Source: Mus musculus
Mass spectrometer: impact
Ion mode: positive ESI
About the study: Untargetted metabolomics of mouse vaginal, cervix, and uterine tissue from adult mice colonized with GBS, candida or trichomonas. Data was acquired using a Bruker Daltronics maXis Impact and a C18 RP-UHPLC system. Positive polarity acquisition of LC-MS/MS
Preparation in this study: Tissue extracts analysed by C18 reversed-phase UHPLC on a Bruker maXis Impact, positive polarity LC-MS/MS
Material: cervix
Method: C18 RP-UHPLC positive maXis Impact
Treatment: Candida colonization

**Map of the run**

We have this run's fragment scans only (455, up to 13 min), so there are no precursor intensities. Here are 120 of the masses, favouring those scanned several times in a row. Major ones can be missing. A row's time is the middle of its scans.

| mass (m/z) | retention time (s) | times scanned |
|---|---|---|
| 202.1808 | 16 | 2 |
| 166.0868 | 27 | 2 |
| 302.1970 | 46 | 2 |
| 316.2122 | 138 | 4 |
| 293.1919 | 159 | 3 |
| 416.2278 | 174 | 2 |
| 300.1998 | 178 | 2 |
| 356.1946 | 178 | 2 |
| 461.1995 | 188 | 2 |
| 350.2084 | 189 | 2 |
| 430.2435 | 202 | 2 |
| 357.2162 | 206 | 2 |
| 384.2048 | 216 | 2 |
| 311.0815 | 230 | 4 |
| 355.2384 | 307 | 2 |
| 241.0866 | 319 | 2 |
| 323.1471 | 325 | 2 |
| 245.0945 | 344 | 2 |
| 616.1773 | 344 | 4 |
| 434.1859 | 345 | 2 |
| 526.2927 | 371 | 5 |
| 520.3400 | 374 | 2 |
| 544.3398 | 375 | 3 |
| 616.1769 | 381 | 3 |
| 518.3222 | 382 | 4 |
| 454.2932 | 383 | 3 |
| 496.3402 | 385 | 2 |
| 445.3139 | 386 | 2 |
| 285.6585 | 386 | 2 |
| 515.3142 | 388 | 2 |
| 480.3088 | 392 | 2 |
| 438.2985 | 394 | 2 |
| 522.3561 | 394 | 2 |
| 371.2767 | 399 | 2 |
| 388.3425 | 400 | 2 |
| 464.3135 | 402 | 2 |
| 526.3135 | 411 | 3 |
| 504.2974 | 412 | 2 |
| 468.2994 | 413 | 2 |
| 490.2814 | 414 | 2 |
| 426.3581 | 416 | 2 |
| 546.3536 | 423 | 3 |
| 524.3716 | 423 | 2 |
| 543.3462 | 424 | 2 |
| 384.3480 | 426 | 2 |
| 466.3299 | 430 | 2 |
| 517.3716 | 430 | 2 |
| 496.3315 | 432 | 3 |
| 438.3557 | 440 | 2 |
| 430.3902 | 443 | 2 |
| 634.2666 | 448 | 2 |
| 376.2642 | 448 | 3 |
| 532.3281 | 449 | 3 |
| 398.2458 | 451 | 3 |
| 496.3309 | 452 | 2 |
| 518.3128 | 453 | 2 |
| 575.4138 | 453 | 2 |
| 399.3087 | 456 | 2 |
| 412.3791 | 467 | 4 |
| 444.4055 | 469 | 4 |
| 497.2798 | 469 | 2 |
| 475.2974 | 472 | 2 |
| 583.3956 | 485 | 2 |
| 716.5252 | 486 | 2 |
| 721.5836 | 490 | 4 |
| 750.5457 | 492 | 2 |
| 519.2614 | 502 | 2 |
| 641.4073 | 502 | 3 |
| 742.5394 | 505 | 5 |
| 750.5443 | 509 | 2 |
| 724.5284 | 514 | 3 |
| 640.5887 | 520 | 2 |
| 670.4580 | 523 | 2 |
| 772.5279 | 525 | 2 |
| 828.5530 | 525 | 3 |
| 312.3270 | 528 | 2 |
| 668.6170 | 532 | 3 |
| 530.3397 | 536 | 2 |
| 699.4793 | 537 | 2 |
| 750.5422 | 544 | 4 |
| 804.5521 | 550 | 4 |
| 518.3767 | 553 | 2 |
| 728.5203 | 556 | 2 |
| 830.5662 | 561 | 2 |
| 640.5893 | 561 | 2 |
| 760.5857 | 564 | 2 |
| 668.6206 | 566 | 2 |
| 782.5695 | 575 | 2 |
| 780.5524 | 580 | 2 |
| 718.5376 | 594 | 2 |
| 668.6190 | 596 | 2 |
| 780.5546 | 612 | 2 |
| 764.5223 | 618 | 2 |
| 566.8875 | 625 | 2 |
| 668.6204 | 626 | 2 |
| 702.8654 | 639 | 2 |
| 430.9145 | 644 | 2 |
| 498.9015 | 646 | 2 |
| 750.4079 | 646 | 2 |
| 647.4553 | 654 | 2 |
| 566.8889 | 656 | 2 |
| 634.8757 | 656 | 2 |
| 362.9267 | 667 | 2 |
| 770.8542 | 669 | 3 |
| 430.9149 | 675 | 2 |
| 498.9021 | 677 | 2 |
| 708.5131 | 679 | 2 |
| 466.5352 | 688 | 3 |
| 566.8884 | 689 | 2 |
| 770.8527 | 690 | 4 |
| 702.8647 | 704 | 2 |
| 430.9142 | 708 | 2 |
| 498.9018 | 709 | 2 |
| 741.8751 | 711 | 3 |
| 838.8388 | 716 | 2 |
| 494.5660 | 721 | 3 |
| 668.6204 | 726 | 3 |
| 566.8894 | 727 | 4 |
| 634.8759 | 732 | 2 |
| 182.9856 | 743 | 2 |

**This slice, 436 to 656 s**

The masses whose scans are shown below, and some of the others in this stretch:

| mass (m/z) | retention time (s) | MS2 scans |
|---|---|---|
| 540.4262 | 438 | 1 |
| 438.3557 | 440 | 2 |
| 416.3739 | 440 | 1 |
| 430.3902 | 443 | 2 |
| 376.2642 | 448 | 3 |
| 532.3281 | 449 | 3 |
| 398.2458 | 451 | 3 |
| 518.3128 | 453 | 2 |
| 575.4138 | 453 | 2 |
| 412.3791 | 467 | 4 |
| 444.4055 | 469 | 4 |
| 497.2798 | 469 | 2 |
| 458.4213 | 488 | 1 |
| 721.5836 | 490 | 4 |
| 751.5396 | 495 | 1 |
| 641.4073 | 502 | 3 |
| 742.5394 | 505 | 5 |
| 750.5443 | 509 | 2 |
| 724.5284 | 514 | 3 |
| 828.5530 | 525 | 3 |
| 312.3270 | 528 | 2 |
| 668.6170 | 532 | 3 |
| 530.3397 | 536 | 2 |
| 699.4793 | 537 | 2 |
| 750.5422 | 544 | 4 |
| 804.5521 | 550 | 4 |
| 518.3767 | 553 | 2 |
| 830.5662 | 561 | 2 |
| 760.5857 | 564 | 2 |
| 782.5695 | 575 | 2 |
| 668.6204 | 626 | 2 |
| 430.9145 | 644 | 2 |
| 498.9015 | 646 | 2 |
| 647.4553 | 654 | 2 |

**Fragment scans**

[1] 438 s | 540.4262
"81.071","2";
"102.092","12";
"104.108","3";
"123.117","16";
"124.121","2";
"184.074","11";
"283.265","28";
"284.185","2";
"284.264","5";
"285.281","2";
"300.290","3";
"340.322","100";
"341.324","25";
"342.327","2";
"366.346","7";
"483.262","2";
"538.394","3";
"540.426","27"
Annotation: Likely formula C31H57NO6 ([M+H]+, ion C31H58NO6+). Class: Fatty Acyls.
Candidates for C31H57NO6 [M+H]+, with the chance of each: CCCCCCCCCCCCCCCC(=O)OCCN1C(C)(C)CC(OC(=O)CCC(=O)O)CC1(C)C (in silico) (23%) | other (77%)
Assigned peaks: 102.092 C5H12NO+ | 123.117 C9H15+ | 283.265 C18H35O2+ | 340.322 C21H42NO2+ | 540.426 C31H58NO6+ precursor

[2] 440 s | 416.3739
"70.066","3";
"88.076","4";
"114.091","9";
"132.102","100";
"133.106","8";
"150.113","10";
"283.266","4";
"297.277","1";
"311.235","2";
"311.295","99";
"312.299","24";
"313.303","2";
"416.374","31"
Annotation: Tentatively CCCCCCCCCCCCCCCCCC(=O)OCCN(CCO)CCO or a related isomer (C24H49NO4, [M+H]+). Class: Fatty Acyls.
Assigned peaks: 88.076 C4H10NO+ | 114.091 C6H12NO+ | 132.102 C6H14NO2+ | 150.113 C6H16NO3+ | 311.295 C20H39O2+ | 416.374 C24H50NO4+ precursor

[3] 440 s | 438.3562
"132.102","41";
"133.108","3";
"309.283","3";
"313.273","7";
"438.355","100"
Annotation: Elutes with scan 2, and together they fit one molecule, C24H49NO4, as [M+H]+ there and [M+Na]+ here. Tentatively CCCCCCCCCCCCCCCCCC(=O)OCCN(CCO)CCO or a related isomer (C24H49NO4, [M+Na]+).
Assigned peaks: 132.102 C6H14NO2+ | 438.355 C24H49NNaO4+ precursor

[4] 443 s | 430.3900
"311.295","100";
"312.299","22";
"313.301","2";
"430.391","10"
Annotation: Tentatively bis(2-hydroxyethyl)-methyl-(2-octadecanoyloxyethyl)azanium, CCCCCCCCCCCCCCCCCC(=O)OCC[N+](C)(CCO)CCO or a related isomer (C25H52NO4, [M]+).
Assigned peaks: 311.295 C20H39O2+ | 430.391 C25H52NO4+ precursor

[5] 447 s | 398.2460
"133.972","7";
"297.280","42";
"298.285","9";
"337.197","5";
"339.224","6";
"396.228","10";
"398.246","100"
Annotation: Composition C26H33NNaO+; not identified further. Another ion of the same compound would help confirm this.

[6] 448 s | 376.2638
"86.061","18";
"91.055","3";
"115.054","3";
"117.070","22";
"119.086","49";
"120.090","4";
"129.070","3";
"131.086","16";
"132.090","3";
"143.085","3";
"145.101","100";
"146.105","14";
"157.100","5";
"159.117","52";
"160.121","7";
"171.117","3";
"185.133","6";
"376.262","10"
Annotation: Likely formula C26H33NO ([M+H]+, ion C26H34NO+).
Assigned peaks: 86.061 C4H8NO+ | 117.070 C9H9+ | 119.086 C9H11+ | 131.086 C10H11+ | 145.101 C11H13+ | 159.117 C12H15+ | 185.133 C14H17+ | 376.262 C26H34NO+ precursor

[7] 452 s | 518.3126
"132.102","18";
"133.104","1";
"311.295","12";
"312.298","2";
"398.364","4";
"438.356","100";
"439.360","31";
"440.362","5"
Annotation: Likely formula C24H49NO7S ([M+Na]+, ion C24H49NNaO7S+).
Candidates for C24H49NO7S [M+Na]+, with the chance of each: CCCCCCCCCCCCCCCCCC(=O)OCCN(CCO)CCOS(=O)(=O)O (in silico) (21%) | other (79%)
Assigned peaks: 132.102 C6H14NO2+ | 311.295 C20H39O2+ | 438.356 C24H49NNaO4+

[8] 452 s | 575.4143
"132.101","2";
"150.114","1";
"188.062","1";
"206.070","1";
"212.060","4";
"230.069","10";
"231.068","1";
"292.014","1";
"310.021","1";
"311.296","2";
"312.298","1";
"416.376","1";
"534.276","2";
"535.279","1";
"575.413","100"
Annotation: Composition C29H60NaO9+; not identified further. Another ion of the same compound would help confirm this.

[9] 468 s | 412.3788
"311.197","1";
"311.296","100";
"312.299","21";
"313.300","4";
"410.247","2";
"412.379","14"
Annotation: Ion formula probably C25H50NO3+.
Candidates for C25H50NO3 [M]+, with the chance of each: 2-(4-methylmorpholin-4-ium-4-yl)ethyl octadecanoate, CCCCCCCCCCCCCCCCCC(=O)OCC[N+]1(C)CCOCC1 (24%) | other (76%)
Assigned peaks: 311.296 C20H39O2+ | 412.379 C25H50NO3+ precursor

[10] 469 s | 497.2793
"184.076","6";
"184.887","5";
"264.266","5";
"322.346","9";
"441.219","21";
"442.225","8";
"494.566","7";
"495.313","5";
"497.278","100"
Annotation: [M+H]+ of C24H40N4O5S; best candidate, uncertain: Cc1c(C)c(S(=O)(=O)NC(N)=NCCCC(N)C(=O)OC(C)(C)C)c(C)c2c1OC(C)(C)CC2. This scan alone may not settle the call.
Candidates for C24H40N4O5S [M+H]+, with the chance of each: Cc1c(C)c(S(=O)(=O)NC(N)=NCCCC(N)C(=O)OC(C)(C)C)c(C)c2c1OC(C)(C)CC2 (53%) | other (47%)
Assigned peaks: 441.219 C20H33N4O5S+ | 497.278 C24H41N4O5S+ precursor

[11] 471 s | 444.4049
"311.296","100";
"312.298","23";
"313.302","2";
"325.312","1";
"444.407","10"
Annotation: Ion formula probably C26H54NO4+.
Candidates for C26H54NO4 [M]+, with the chance of each: CCCCCCCCCCCCCCCCCC(=O)OCC[N+](C)(C)CCOCCO (in silico) (11%) | other (89%)
Assigned peaks: 311.296 C20H39O2+ | 444.407 C26H54NO4+ precursor

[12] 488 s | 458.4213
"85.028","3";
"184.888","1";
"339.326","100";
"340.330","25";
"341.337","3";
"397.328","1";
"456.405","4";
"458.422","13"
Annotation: Tentative formulas, best first: C27H56NO4+, score 0.66. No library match.

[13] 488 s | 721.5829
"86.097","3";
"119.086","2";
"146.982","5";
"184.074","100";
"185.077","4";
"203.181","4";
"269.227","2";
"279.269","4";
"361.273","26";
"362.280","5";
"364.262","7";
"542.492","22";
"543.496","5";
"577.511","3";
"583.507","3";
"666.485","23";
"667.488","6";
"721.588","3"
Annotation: Tentatively the lipid PC O-31:1 (C39H78NO7P, [M+NH4]+).
Assigned peaks: 184.074 C5H15NO4P+ | 361.273 C23H37O3+ | 364.262 C18H39NO4P+ | 721.588 C39H82N2O7P+ precursor

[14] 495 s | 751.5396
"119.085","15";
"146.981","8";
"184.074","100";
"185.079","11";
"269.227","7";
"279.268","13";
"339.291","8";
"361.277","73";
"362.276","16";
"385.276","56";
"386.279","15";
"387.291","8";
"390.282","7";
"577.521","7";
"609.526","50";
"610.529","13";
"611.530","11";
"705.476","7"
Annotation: Tentatively the lipid SM 37:6;O3 (C42H75N2O7P, [M+H]+).
Assigned peaks: 119.085 C9H11+ | 184.074 C5H15NO4P+ | 269.227 C20H29+ | 279.268 C19H35O+ | 339.291 C21H39O3+ | 385.276 C25H37O3+ | 390.282 C27H36NO+

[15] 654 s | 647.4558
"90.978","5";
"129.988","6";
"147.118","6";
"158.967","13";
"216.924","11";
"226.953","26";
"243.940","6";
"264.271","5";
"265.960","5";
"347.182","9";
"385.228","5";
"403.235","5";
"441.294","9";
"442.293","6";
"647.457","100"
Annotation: Ion formula probably C42H64O3P+. This scan alone may not settle the call.

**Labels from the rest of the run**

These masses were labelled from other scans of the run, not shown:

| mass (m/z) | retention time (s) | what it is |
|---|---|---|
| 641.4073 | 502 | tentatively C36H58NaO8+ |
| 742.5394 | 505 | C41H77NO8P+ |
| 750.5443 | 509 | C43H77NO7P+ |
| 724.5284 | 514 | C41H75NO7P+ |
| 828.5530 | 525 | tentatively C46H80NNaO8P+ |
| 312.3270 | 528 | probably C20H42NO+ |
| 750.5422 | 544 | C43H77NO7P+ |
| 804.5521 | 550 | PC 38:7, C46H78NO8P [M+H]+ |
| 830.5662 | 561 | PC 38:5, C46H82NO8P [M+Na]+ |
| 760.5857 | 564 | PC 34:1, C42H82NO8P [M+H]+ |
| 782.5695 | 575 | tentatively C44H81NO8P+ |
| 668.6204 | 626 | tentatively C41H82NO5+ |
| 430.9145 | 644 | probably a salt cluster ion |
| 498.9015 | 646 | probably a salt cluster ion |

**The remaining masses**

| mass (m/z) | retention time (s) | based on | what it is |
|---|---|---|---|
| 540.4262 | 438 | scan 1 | probably C31H57NO6 [M+H]+ |
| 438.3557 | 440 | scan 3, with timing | probably [M+Na]+ of the molecule that gives 416.3739 (tentatively CCCCCCCCCCCCCCCCCC(=O)OCCN(CCO)CCO or an isomer), usually a lab contaminant |
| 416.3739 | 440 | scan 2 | tentatively CCCCCCCCCCCCCCCCCC(=O)OCCN(CCO)CCO or an isomer, C24H49NO4 [M+H]+, usually a lab contaminant |
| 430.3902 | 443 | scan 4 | tentatively bis(2-hydroxyethyl)-methyl-(2-octadecanoyloxyethyl)azanium or an isomer, C25H52NO4 [M]+, usually a lab contaminant |
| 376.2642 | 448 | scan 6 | probably C26H33NO [M+H]+ |
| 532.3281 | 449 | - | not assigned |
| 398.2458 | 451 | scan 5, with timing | probably [M+Na]+ of the molecule that gives 376.2642 (C26H33NO) |
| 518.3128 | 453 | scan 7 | probably C24H49NO7S [M+Na]+ |
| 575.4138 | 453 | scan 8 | probably C29H60NaO9+ |
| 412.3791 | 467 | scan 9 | tentatively C25H50NO3+ |
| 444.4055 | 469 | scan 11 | tentatively C26H54NO4+ |
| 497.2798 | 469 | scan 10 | tentatively Cc1c(C)c(S(=O)(=O)NC(N)=NCCCC(N)C(=O)OC(C)(C)C)c(C)c2c1OC(C)(C)CC2, C24H40N4O5S [M+H]+ |
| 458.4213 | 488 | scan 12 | not assigned |
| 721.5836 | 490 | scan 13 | tentatively PC O-31:1, C39H78NO7P [M+NH4]+ |
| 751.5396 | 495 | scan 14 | tentatively SM 37:6;O3, C42H75N2O7P [M+H]+ |
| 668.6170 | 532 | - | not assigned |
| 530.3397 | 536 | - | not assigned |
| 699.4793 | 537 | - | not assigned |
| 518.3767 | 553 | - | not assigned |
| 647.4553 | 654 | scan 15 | tentatively C42H64O3P+ |

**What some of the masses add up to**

- At 440 s, 2 masses probably come from one molecule, tentatively CCCCCCCCCCCCCCCCCC(=O)OCCN(CCO)CCO or an isomer (C24H49NO4), usually a lab contaminant: 416.3739 [M+H]+ and 438.3557 [M+Na]+.
- At 448 s, 2 masses probably come from one molecule, C26H33NO: 376.2642 [M+H]+ and 398.2458 [M+Na]+.